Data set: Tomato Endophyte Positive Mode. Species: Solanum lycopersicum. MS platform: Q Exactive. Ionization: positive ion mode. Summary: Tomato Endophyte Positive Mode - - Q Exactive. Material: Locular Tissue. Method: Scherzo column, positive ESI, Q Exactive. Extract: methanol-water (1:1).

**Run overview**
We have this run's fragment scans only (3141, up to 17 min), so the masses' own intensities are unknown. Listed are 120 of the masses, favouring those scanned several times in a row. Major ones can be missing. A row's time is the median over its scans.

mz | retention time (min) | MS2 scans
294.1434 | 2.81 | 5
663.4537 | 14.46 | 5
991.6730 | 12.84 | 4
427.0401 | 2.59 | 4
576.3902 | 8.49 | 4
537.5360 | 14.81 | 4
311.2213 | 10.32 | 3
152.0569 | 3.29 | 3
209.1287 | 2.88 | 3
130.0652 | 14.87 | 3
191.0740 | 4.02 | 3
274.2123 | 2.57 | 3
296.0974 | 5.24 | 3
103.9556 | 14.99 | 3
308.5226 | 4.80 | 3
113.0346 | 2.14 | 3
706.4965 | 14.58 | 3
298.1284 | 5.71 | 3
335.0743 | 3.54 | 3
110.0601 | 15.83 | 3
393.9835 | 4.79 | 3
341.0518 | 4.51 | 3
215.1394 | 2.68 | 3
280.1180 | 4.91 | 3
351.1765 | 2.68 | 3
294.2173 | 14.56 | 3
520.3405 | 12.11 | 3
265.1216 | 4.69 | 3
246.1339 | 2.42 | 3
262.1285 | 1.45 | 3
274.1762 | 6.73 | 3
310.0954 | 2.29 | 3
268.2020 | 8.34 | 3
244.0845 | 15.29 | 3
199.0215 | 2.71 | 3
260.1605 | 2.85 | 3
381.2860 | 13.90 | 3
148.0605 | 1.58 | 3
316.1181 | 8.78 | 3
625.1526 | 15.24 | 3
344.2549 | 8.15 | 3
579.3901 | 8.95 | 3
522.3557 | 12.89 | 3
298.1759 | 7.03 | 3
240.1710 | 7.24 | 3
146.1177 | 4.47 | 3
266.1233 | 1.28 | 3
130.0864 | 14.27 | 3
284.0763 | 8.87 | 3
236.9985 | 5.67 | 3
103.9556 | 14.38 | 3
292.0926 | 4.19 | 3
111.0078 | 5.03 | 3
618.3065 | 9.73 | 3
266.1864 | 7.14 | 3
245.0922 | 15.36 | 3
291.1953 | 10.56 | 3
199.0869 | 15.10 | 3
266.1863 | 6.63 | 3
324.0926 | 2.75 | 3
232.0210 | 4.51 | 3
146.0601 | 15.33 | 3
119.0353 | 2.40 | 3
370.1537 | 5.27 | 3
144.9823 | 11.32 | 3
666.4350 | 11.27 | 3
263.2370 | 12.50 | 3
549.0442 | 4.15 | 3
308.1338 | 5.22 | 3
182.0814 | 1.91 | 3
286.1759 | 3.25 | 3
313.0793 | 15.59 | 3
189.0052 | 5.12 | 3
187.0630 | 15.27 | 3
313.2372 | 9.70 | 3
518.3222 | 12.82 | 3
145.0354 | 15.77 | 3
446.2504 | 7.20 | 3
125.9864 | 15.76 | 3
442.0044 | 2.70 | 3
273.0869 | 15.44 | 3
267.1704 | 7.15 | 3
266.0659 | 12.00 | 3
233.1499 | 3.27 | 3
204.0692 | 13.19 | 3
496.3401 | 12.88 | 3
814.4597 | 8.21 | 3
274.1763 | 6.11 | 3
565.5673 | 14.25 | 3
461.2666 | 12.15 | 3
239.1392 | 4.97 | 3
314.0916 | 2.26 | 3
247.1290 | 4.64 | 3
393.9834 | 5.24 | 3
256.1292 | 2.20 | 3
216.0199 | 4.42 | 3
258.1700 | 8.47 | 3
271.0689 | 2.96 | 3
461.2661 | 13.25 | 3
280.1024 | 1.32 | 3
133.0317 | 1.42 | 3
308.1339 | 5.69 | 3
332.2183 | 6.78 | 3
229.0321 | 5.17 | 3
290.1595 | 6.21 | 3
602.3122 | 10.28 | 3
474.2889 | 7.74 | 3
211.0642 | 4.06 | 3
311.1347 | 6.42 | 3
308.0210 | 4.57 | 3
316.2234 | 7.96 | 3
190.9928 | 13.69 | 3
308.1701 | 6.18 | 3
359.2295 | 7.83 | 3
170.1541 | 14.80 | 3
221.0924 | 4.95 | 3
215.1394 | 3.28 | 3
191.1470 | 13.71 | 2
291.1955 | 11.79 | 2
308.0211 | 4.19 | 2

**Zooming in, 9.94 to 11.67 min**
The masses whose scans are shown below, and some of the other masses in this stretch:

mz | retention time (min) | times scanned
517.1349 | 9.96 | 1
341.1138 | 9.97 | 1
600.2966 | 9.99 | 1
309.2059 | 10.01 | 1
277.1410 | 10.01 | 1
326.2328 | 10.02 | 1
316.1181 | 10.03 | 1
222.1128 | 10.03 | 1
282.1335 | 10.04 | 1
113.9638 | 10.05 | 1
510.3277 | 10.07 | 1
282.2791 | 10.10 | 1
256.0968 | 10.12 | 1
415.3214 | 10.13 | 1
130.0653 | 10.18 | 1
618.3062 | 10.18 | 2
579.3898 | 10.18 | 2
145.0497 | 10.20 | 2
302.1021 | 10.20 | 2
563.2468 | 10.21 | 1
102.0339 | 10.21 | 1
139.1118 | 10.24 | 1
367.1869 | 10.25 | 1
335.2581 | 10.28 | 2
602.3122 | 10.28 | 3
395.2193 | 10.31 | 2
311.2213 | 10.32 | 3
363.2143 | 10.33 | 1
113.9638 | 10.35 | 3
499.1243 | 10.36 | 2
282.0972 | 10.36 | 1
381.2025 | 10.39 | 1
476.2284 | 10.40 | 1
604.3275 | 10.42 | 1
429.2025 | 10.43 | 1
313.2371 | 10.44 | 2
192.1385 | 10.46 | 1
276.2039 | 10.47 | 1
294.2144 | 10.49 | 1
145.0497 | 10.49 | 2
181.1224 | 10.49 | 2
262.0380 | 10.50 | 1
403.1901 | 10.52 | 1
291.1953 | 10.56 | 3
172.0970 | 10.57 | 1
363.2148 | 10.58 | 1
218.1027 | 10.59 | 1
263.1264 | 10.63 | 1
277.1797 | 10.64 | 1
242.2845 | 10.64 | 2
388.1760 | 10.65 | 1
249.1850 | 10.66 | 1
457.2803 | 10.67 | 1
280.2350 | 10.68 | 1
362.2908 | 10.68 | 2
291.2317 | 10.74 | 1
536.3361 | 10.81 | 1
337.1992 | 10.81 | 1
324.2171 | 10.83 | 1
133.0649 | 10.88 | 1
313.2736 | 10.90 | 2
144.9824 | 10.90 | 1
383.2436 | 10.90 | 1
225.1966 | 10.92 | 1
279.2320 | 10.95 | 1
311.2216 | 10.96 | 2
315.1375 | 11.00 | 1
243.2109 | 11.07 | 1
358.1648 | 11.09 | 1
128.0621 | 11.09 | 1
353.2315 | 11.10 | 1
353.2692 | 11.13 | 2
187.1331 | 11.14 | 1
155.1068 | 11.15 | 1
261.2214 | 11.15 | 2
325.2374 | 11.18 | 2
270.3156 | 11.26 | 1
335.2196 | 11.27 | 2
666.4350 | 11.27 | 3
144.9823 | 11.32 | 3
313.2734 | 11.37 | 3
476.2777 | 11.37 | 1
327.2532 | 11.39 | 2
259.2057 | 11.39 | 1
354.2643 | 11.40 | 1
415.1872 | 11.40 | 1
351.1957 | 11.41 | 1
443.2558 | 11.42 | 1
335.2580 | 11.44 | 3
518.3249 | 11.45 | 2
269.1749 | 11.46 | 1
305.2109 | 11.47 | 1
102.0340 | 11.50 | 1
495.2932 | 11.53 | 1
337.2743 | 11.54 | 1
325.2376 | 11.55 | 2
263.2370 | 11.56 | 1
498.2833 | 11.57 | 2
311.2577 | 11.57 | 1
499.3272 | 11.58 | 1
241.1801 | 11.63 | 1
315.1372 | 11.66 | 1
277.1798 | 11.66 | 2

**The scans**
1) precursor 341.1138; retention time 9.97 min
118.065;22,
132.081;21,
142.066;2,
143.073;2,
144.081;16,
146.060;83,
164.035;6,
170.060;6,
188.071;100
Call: C18H17N2O5+; most likely C18H16N2O5 as [M+H]+. No structure assigned. Confidence 1.00. Class: Carboxylic acids and derivatives.
Possible structures for C18H16N2O5 [M+H]+ (probability):
  O=C(O)c1ccc(O)c(NC(Cc2c[nH]c3ccccc23)C(=O)O)c1, p=21%
  not listed, p=79%
Peaks:
  118.065 C8H8N+
  132.081 C9H10N+
  144.081 C10H10N+
  146.060 C9H8NO+
  164.035 C8H6NO3+
  170.060 C11H8NO+
  188.071 C11H10NO2+

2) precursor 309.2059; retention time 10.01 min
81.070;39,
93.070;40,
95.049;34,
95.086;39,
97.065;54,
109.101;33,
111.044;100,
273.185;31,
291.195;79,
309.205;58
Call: Tentatively the lipid FA 18:4;O2 (C18H28O4, [M+H]+). Confidence 0.56.
Peaks:
  81.070 C6H9+
  93.070 C7H9+
  95.049 C6H7O+
  95.086 C7H11+
  97.065 C6H9O+
  109.101 C8H13+
  111.044 C6H7O2+
  273.185 C18H25O2+ loss of 2 H2O
  291.195 C18H27O3+ loss of H2O
  309.205 C18H29O4+ precursor

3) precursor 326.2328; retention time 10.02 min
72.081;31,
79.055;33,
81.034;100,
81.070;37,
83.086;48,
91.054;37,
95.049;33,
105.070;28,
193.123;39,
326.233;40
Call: Elutes with scan 2, and the two masses fit one molecule, C18H28O4, as [M+H]+ there and [M+NH4]+ here. So this ion is probably C18H32NO4+.
Peaks:
  72.081 C4H10N+
  79.055 C6H7+
  81.034 C5H5O+
  81.070 C6H9+
  83.086 C6H11+
  91.054 C7H7+
  95.049 C6H7O+
  105.070 C8H9+
  193.123 C12H17O2+
  326.233 C18H32NO4+ precursor

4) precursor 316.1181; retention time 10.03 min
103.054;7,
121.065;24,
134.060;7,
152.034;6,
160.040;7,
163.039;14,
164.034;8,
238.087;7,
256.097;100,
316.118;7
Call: Ion formula probably C17H18NO5+. Confidence 0.51.
Peaks:
  103.054 C8H7+
  121.065 C8H9O+
  134.060 C8H8NO+
  152.034 C7H6NO3+
  160.040 C9H6NO2+
  163.039 C9H7O3+
  164.034 C8H6NO3+
  238.087 C15H12NO2+ loss of C2H6O3
  256.097 C15H14NO3+ loss of C2H4O2
  316.118 C17H18NO5+ precursor

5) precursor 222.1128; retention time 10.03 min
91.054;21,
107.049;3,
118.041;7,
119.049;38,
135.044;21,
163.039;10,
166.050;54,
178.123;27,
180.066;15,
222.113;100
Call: C12H16NO3+; most likely C12H15NO3 as [M+H]+. No structure assigned. Confidence 0.78.
Peaks:
  91.054 C7H7+
  107.049 C7H7O+
  118.041 C8H6O+•
  119.049 C8H7O+
  135.044 C8H7O2+ loss of C4H9NO
  163.039 C9H7O3+ loss of C3H9N
  166.050 C8H8NO3+ loss of C4H8
  178.123 C11H16NO+ loss of CO2
  180.066 C9H10NO3+ loss of C3H6
  222.113 C12H16NO3+ precursor

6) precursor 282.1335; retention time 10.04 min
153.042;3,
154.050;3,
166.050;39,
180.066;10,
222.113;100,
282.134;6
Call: Ion formula probably C14H20NO5+. Confidence 0.88. Class: Carboxylic acids and derivatives.
Peaks:
  166.050 C8H8NO3+
  180.066 C9H10NO3+
  222.113 C12H16NO3+ loss of C2H4O2
  282.134 C14H20NO5+ precursor

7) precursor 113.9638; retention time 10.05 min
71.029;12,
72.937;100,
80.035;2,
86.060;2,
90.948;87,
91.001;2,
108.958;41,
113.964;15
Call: Likely iron adduct ion: FeC2H4NO+. Confidence 0.97.

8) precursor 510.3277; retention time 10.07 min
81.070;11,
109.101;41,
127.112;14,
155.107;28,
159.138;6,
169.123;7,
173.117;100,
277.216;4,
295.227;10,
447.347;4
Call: C24H48NO10+; most likely C24H44O10 as [M+NH4]+. No structure assigned. Confidence 0.97.
Peaks:
  81.070 C6H9+
  109.101 C8H13+
  127.112 C8H15O+
  155.107 C9H15O2+
  159.138 C9H19O2+
  169.123 C10H17O2+
  173.117 C9H17O3+

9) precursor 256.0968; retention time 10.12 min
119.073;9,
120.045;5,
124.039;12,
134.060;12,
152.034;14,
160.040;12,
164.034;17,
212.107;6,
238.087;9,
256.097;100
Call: The ion is C15H14NO3+. Confidence 1.00.
Peaks:
  119.073 C8H9N+•
  120.045 C7H6NO+
  124.039 C6H6NO2+
  134.060 C8H8NO+
  152.034 C7H6NO3+
  160.040 C9H6NO2+ loss of C6H8O
  164.034 C8H6NO3+ loss of C7H8
  212.107 C14H14NO+ loss of CO2
  238.087 C15H12NO2+ loss of H2O
  256.097 C15H14NO3+ precursor

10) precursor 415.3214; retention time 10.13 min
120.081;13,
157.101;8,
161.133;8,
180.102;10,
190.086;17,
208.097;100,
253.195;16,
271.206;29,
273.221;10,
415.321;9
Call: Small ions: 161.133 C12H17+, 157.101 C12H13+, 120.081 C8H10N+.

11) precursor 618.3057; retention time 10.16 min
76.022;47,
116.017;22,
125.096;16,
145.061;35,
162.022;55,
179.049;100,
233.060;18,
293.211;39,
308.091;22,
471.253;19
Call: Ion formula probably C28H48N3O10S+. Confidence 0.56.
Peaks:
  76.022 C2H6NS+
  116.017 C4H6NOS+
  125.096 C8H13O+
  145.061 C5H9N2O3+
  162.022 C5H8NO3S+
  293.211 C18H29O3+
  471.253 C23H39N2O6S+

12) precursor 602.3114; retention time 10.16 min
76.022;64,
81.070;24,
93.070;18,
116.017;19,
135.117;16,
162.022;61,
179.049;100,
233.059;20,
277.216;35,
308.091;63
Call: C28H48N3O9S+; most likely C28H47N3O9S as [M+H]+. No structure assigned. Confidence 0.72. Class: Carboxylic acids and derivatives.
Possible structures for C28H47N3O9S [M+H]+ (probability):
  CCCCCC(=O)CC(C=CCCCCCCCC(=O)O)SCC(NC(=O)CCC(N)C(=O)O)C(=O)NCC(=O)O (in silico), p=6%
  CCCCCC=CC(CC(=O)CCCCCCCC(=O)O)SCC(NC(=O)CCC(N)C(=O)O)C(=O)NCC(=O)O (in silico), p=6%
  not listed, p=88%
Peaks:
  76.022 C2H6NS+
  81.070 C6H9+
  93.070 C7H9+
  116.017 C4H6NOS+
  135.117 C10H15+
  162.022 C5H8NO3S+
  277.216 C18H29O2+
  308.091 C10H18N3O6S+

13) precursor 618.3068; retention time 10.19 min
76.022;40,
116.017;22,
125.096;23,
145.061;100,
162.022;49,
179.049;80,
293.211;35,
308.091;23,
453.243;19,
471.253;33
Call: Ion formula probably C28H48N3O10S+. Confidence 0.56.
Peaks:
  76.022 C2H6NS+
  116.017 C4H6NOS+
  125.096 C8H13O+
  145.061 C5H9N2O3+
  162.022 C5H8NO3S+
  293.211 C18H29O3+
  453.243 C23H37N2O5S+
  471.253 C23H39N2O6S+

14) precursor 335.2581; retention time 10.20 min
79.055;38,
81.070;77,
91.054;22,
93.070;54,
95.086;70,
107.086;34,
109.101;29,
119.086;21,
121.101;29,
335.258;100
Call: Tentatively the lipid MG 18:3 (C21H36O4, [M+H-H2O]+). Confidence 0.69.
Peaks:
  79.055 C6H7+
  81.070 C6H9+
  91.054 C7H7+
  93.070 C7H9+
  95.086 C7H11+
  107.086 C8H11+
  109.101 C8H13+
  119.086 C9H11+
  121.101 C9H13+
  335.258 C21H35O3+ precursor

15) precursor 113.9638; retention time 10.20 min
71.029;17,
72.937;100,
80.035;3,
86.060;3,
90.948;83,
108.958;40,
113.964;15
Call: Likely iron adduct ion: FeC2H4NO+. Confidence 0.97.

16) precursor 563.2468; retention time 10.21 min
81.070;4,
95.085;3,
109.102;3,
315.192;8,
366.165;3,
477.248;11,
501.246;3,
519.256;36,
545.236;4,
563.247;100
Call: C27H40NaO11+; most likely C27H40O11 as [M+Na]+. No structure assigned. Confidence 0.96.
Peaks:
  81.070 C6H9+
  95.085 C7H11+
  109.102 C8H13+
  315.192 C18H28NaO3+
  477.248 C24H38NaO8+ loss of C3H2O3
  501.246 C26H38NaO8+ loss of CH2O3
  519.256 C26H40NaO9+ loss of CO2
  545.236 C27H38NaO10+ loss of H2O
  563.247 C27H40NaO11+ precursor

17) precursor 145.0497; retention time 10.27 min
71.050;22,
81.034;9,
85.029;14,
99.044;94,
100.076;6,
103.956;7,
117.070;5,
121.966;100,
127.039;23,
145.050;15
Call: The ion is C6H9O4+. Confidence 1.00.
Peaks:
  71.050 C4H7O+ loss of C2H2O3
  81.034 C5H5O+ loss of CH2O2 + H2O
  85.029 C4H5O2+ loss of C2H4O2
  99.044 C5H7O2+ loss of CH2O2
  127.039 C6H7O3+ loss of H2O
  145.050 C6H9O4+ precursor

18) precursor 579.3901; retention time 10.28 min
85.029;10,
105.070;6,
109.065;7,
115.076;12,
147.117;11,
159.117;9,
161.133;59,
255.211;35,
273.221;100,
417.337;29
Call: Likely Timosaponin a1, CC1CCC2(OC1)OC1CC3C4CCC5CC(OC6OC(CO)C(O)C(O)C6O)CCC5(C)C4CCC3(C)C1C2C or a close isomer (C33H54O8, [M+H]+). Confidence 0.80.
Possible structures (probability):
  Timosaponin a1, CC1CCC2(OC1)OC1CC3C4CCC5CC(OC6OC(CO)C(O)C(O)C6O)CCC5(C)C4CCC3(C)C1C2C as [M+H]+, p=6%
  Asparagoside B, CC(CCC1(O)OC2CC3C4CCC5CC(O)CCC5(C)C4CCC3(C)C2C1C)COC1OC(CO)C(O)C(O)C1O as [M+H-H2O]+, p=4%
  CC1CCC2(OC1)OC1CC3C4CCC5CC(OC(O)C(O)=C(O)C(O)CCO)CCC5(C)C4CCC3(C)C1C2C as [M+H]+, p=4%
  not listed, p=86%
Peaks:
  85.029 C4H5O2+
  105.070 C8H9+
  109.065 C7H9O+
  115.076 C6H11O2+
  147.117 C11H15+
  159.117 C12H15+
  161.133 C12H17+
  255.211 C19H27+
  273.221 C19H29O+
  417.337 C27H45O3+

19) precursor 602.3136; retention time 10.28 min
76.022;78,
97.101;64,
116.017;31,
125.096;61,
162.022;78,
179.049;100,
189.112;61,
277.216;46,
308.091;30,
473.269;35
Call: C28H48N3O9S+; most likely C28H47N3O9S as [M+H]+. No structure assigned. Confidence 0.80. Class: Carboxylic acids and derivatives.
Peaks:
  76.022 C2H6NS+
  97.101 C7H13+
  116.017 C4H6NOS+
  125.096 C8H13O+
  162.022 C5H8NO3S+
  189.112 C9H17O4+
  277.216 C18H29O2+
  473.269 C23H41N2O6S+

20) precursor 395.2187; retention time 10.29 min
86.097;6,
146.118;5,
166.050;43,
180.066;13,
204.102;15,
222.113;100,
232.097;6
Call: Tentative formulas, best first: C20H31N2O6+, score 0.41. Small ions: 86.097 C5H12N+.

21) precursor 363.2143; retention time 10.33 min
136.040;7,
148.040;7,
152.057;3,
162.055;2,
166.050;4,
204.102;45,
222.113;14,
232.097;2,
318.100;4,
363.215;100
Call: Ion formula probably C19H32NaO5+. This ion alone may not settle the call.

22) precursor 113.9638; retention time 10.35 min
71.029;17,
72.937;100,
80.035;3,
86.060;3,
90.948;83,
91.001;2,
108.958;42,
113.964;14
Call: Likely iron adduct ion: FeC2H4NO+. Confidence 0.97.

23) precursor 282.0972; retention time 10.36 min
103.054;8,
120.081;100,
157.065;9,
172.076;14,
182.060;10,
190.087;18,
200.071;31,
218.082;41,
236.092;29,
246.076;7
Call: C13H16NO6+; most likely C13H15NO6 as [M+H]+. No structure assigned. Confidence 1.00.
Possible structures for C13H15NO6 [M+H]+ (probability):
  O=C(O)CC(O)C(=O)NC(Cc1ccccc1)C(=O)O (in silico), p=15%
  O=C(CC(O)C(=O)O)NC(Cc1ccccc1)C(=O)O (in silico), p=7%
  not listed, p=78%
Peaks:
  103.054 C8H7+
  120.081 C8H10N+
  157.065 C11H9O+
  172.076 C11H10NO+
  182.060 C12H8NO+
  190.087 C11H12NO2+ loss of C2H4O4
  200.071 C12H10NO2+
  218.082 C12H12NO3+ loss of CH2O2 + H2O
  236.092 C12H14NO4+ loss of CH2O2
  246.076 C13H12NO4+ loss of 2 H2O

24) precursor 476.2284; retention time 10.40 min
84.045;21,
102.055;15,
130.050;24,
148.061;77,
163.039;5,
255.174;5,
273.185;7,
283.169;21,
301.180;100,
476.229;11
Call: The ion is C25H34NO8+. Confidence 0.92.
Peaks:
  84.045 C4H6NO+
  102.055 C4H8NO2+
  130.050 C5H8NO3+
  148.061 C5H10NO4+
  163.039 C9H7O3+
  255.174 C18H23O+
  273.185 C18H25O2+
  283.169 C19H23O2+
  301.180 C19H25O3+
  476.229 C25H34NO8+ precursor

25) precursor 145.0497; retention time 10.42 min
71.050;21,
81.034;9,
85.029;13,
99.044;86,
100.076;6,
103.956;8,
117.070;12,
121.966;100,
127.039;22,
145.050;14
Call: The ion is C6H9O4+. Possibly formed in the source. Confidence 1.00.
Peaks:
  71.050 C4H7O+ loss of C2H2O3
  81.034 C5H5O+ loss of CH2O2 + H2O
  85.029 C4H5O2+ loss of C2H4O2
  99.044 C5H7O2+ loss of CH2O2
  127.039 C6H7O3+ loss of H2O
  145.050 C6H9O4+ precursor

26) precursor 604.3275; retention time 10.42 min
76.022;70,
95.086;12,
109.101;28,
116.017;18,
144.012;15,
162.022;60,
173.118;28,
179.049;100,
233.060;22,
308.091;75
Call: Ion formula probably C28H50N3O9S+. Confidence 0.69. Class: Carboxylic acids and derivatives.
Peaks:
  76.022 C2H6NS+
  95.086 C7H11+
  109.101 C8H13+
  116.017 C4H6NOS+
  144.012 C5H6NO2S+
  162.022 C5H8NO3S+
  173.118 C9H17O3+

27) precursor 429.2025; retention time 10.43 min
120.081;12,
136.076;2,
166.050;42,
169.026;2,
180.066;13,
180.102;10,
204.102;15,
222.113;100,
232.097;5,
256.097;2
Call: C23H29N2O6+; most likely C23H28N2O6 as [M+H]+. No structure assigned. Confidence 0.99. Class: Carboxylic acids and derivatives.
Peaks:
  120.081 C8H10N+
  166.050 C8H8NO3+
  180.066 C9H10NO3+
  180.102 C10H14NO2+
  204.102 C12H14NO2+
  222.113 C12H16NO3+
  232.097 C13H14NO3+

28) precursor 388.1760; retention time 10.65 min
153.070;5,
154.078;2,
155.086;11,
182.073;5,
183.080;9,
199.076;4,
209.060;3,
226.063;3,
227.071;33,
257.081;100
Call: The ion is C21H26NO6+. Confidence 0.99.
Peaks:
  153.070 C12H9+
  155.086 C12H11+
  183.080 C13H11O+
  227.071 C14H11O3+
  257.081 C15H13O4+

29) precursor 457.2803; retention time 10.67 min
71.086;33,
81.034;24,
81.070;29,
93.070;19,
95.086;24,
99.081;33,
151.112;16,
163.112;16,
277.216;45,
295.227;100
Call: The ion is C24H41O8+. Confidence 0.93.
Peaks:
  71.086 C5H11+
  81.034 C5H5O+
  81.070 C6H9+
  93.070 C7H9+
  95.086 C7H11+
  99.081 C6H11O+
  151.112 C10H15O+
  163.112 C11H15O+
  277.216 C18H29O2+
  295.227 C18H31O3+

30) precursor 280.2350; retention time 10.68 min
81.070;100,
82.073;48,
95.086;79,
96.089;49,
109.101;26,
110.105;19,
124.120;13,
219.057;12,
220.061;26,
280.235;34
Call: The ion is C18H31O2+. What was isolated is the M+1 isotope of that ion. Confidence 0.96.

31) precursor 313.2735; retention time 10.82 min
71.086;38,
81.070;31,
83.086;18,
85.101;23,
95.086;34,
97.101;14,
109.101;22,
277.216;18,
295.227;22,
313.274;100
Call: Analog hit: FA 18:1 | [M+H]+ | delta +30.0106 | +CH2O. Ion C19H37O3+, neutral C19H36O3. The formula is firmer than the structure.
Peaks:
  71.086 C5H11+
  81.070 C6H9+
  83.086 C6H11+
  85.101 C6H13+
  95.086 C7H11+
  97.101 C7H13+
  109.101 C8H13+
  313.274 C19H37O3+ precursor

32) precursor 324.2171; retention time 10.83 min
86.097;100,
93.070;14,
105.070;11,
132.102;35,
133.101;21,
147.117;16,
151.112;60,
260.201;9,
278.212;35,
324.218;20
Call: JA-L-Ile, C18H29NO4, [M+H]+, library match (level 2). SMILES CCC=CCC1C(=O)CCC1CC(=O)NC(C(=O)O)C(C)CC Isomers are not excluded. Class: Organic acids and derivatives / Carboxylic acids and derivatives.
Peaks:
  86.097 C5H12N+
  93.070 C7H9+
  105.070 C8H9+
  132.102 C6H14NO2+
  133.101 C10H13+
  147.117 C11H15+
  151.112 C10H15O+
  260.201 C17H26NO+ loss of CH2O2 + H2O
  278.212 C17H28NO2+ loss of CH2O2
  324.218 C18H30NO4+ precursor

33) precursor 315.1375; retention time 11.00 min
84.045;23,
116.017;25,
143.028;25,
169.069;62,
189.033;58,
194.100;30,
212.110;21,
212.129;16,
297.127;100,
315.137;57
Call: Formula C14H22N2O4S ([M+H]+), rings plus double bonds: 5. No structure assigned.
Peaks:
  84.045 C4H6NO+
  116.017 C4H6NOS+
  143.028 C5H7N2OS+
  169.069 C9H13OS+
  189.033 C6H9N2O3S+
  194.100 C11H16NS+
  212.110 C11H18NOS+
  212.129 C11H18NO3+
  297.127 C14H21N2O3S+ loss of H2O
  315.137 C14H23N2O4S+ precursor

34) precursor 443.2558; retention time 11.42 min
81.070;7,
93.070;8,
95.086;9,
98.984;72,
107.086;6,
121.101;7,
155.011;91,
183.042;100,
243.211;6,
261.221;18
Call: Ion formula probably C23H40O6P+. This ion alone may not settle the call. Confidence 0.82.
Peaks:
  81.070 C6H9+
  93.070 C7H9+
  95.086 C7H11+
  98.984 H4O4P+
  107.086 C8H11+
  121.101 C9H13+
  155.011 C3H8O5P+
  183.042 C5H12O5P+
  243.211 C18H27+
  261.221 C18H29O+

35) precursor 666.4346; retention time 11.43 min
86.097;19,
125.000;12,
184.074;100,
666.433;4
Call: Tentatively the lipid PC 25:1;O2 (C33H64NO10P, [M+H]+). Confidence 0.70.
Peaks:
  86.097 C5H12N+
  125.000 C2H6O4P+
  184.074 C5H15NO4P+
  666.433 C33H65NO10P+ precursor

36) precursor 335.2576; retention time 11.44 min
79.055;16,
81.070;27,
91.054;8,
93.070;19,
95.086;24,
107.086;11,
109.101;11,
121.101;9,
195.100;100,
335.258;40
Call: Ion formula probably C21H35O3+. A better scan would help confirm this. Confidence 0.80.
Peaks:
  79.055 C6H7+
  81.070 C6H9+
  91.054 C7H7+
  93.070 C7H9+
  95.086 C7H11+
  107.086 C8H11+
  109.101 C8H13+
  121.101 C9H13+
  335.258 C21H35O3+ precursor

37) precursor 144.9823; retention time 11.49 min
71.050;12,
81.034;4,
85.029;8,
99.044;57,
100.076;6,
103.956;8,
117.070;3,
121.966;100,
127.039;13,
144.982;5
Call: Reads as inorganic or metal-containing ion. A better scan would help confirm this. Confidence 0.78.

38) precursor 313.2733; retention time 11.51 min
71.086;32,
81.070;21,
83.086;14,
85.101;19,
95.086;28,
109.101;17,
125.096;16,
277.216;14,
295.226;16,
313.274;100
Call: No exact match. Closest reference: FA 18:1 ([M+H]+ 283.2632), shifted by +30.0106 (+CH2O). Ion C19H37O3+, neutral C19H36O3. Treat the relationship as a lead only.
Peaks:
  71.086 C5H11+
  81.070 C6H9+
  83.086 C6H11+
  85.101 C6H13+
  95.086 C7H11+
  109.101 C8H13+
  125.096 C8H13O+
  313.274 C19H37O3+ precursor

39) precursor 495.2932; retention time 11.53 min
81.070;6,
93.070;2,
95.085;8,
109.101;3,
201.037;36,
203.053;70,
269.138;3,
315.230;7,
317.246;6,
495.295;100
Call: C25H44NaO8+; most likely C25H44O8 as [M+Na]+. No structure assigned. Confidence 0.98.
Peaks:
  81.070 C6H9+
  95.085 C7H11+
  109.101 C8H13+
  201.037 C6H10NaO6+
  203.053 C6H12NaO6+
  269.138 C14H21O5+
  315.230 C19H32NaO2+
  317.246 C19H34NaO2+
  495.295 C25H44NaO8+ precursor

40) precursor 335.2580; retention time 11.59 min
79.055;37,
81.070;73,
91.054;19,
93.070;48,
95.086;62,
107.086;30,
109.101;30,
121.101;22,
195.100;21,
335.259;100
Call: Tentatively the lipid MG 18:3 (C21H36O4, [M+H-H2O]+). Confidence 0.69.
Peaks:
  79.055 C6H7+
  81.070 C6H9+
  91.054 C7H7+
  93.070 C7H9+
  95.086 C7H11+
  107.086 C8H11+
  109.101 C8H13+
  121.101 C9H13+
  335.259 C21H35O3+ precursor

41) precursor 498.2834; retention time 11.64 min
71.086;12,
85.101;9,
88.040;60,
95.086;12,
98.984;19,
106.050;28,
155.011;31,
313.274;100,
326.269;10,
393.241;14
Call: Tentatively the lipid LPS 16:0 (C22H44NO9P, [M+H]+). Confidence 0.55.
Peaks:
  71.086 C5H11+
  85.101 C6H13+
  88.040 C3H6NO2+
  95.086 C7H11+
  98.984 H4O4P+
  106.050 C3H8NO3+
  155.011 C3H8O5P+
  313.274 C19H37O3+
  326.269 C19H36NO3+
  393.241 C19H38O6P+

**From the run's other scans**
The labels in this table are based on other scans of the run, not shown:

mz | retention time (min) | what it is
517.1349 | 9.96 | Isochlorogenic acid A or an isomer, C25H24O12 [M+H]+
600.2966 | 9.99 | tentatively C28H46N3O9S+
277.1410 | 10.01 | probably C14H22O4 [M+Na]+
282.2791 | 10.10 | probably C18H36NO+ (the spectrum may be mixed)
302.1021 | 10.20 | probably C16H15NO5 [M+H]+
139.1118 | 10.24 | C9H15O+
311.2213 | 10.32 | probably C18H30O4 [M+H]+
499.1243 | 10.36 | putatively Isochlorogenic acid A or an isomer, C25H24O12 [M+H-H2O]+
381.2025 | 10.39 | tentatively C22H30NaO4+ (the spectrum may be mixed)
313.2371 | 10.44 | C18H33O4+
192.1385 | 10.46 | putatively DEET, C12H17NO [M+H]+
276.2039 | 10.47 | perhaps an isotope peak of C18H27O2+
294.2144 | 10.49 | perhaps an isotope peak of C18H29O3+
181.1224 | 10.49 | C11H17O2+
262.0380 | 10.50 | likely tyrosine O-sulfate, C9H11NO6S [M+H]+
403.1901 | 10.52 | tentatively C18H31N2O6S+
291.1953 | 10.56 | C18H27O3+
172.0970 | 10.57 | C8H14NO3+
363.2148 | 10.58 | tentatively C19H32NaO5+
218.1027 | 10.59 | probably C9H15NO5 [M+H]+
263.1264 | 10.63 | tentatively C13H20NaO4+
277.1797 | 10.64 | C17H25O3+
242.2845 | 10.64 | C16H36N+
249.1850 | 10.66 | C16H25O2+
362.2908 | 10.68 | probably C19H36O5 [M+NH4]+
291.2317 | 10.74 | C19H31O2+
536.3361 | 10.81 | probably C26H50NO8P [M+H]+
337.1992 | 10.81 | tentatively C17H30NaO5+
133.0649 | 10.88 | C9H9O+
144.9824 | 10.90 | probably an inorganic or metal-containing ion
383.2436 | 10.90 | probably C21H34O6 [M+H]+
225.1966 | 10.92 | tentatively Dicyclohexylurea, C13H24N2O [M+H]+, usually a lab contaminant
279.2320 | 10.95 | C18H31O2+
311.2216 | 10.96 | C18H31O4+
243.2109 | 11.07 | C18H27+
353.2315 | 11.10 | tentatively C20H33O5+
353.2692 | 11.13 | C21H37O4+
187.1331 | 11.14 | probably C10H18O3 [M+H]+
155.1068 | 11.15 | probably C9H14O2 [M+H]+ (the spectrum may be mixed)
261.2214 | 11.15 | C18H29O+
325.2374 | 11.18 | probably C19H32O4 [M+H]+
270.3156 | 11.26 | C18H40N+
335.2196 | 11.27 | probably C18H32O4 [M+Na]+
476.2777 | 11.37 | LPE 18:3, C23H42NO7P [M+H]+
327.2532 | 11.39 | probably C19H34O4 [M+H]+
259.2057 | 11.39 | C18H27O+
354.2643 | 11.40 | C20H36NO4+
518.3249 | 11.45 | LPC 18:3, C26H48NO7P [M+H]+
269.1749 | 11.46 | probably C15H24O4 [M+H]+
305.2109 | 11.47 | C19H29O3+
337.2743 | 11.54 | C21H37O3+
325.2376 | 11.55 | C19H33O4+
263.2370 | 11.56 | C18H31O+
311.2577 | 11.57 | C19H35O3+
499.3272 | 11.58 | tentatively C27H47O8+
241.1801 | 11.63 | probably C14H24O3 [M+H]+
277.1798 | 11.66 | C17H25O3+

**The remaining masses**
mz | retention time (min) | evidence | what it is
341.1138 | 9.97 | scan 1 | probably C18H16N2O5 [M+H]+
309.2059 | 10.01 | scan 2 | tentatively FA 18:4;O2, C18H28O4 [M+H]+
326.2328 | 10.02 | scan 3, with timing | probably [M+NH4]+ of the molecule that gives 309.2059 (tentatively FA 18:4;O2)
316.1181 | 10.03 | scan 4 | tentatively C17H18NO5+
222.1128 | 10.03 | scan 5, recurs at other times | probably C12H15NO3 [M+H]+ (perhaps background, or a peak's tail)
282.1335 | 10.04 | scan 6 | tentatively C14H20NO5+
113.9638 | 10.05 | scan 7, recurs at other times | probably an iron adduct ion (perhaps background, or a peak's tail)
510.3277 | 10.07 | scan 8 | probably C24H44O10 [M+NH4]+
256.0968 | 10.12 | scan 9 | C15H14NO3+
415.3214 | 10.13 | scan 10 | unknown
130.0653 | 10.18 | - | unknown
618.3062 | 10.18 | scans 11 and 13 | tentatively C28H48N3O10S+
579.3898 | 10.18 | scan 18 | likely Timosaponin a1 or an isomer, C33H54O8 [M+H]+
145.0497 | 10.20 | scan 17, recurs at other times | C6H9O4+ (perhaps background, or a peak's tail)
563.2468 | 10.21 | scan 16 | probably C27H40O11 [M+Na]+
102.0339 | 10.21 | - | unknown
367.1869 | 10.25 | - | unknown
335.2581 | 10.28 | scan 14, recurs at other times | tentatively MG 18:3, C21H36O4 [M+H-H2O]+ (perhaps background, or a peak's tail)
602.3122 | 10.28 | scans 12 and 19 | probably C28H47N3O9S [M+H]+
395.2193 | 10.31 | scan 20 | unknown
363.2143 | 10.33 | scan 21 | tentatively C19H32NaO5+
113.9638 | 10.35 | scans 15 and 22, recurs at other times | probably an iron adduct ion (perhaps background, or a peak's tail)
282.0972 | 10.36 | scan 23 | probably C13H15NO6 [M+H]+
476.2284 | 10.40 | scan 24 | C25H34NO8+
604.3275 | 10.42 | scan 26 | tentatively C28H50N3O9S+
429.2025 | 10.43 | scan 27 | probably C23H28N2O6 [M+H]+
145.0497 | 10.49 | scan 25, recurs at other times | C6H9O4+ (perhaps background, or a peak's tail)
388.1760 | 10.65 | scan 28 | C21H26NO6+
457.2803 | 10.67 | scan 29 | C24H41O8+
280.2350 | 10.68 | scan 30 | perhaps an isotope peak of C18H31O2+
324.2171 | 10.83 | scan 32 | putatively JA-L-Ile or an isomer, C18H29NO4 [M+H]+
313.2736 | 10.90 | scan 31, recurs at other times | probably C19H36O3 [M+H]+ (perhaps background, or a peak's tail)
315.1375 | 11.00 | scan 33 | probably C14H22N2O4S [M+H]+
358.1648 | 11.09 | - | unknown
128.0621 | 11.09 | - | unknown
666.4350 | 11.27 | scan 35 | tentatively PC 25:1;O2, C33H64NO10P [M+H]+
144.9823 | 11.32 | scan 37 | probably an inorganic or metal-containing ion
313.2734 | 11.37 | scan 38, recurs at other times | probably C19H36O3 [M+H]+ (perhaps background, or a peak's tail)
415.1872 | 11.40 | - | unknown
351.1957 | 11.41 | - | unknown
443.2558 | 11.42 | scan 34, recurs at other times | tentatively C23H40O6P+ (perhaps background, or a peak's tail)
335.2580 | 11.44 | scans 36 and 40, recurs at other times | tentatively MG 18:3, C21H36O4 [M+H-H2O]+ (perhaps background, or a peak's tail)
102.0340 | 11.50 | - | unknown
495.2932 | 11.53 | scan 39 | probably C25H44O8 [M+Na]+
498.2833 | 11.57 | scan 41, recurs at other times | tentatively LPS 16:0, C22H44NO9P [M+H]+ (perhaps background, or a peak's tail)
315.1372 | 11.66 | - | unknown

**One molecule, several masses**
- At 10.01 min, 2 masses probably come from one molecule, tentatively FA 18:4;O2 (C18H28O4): 309.2059 [M+H]+ and 326.2328 [M+NH4]+.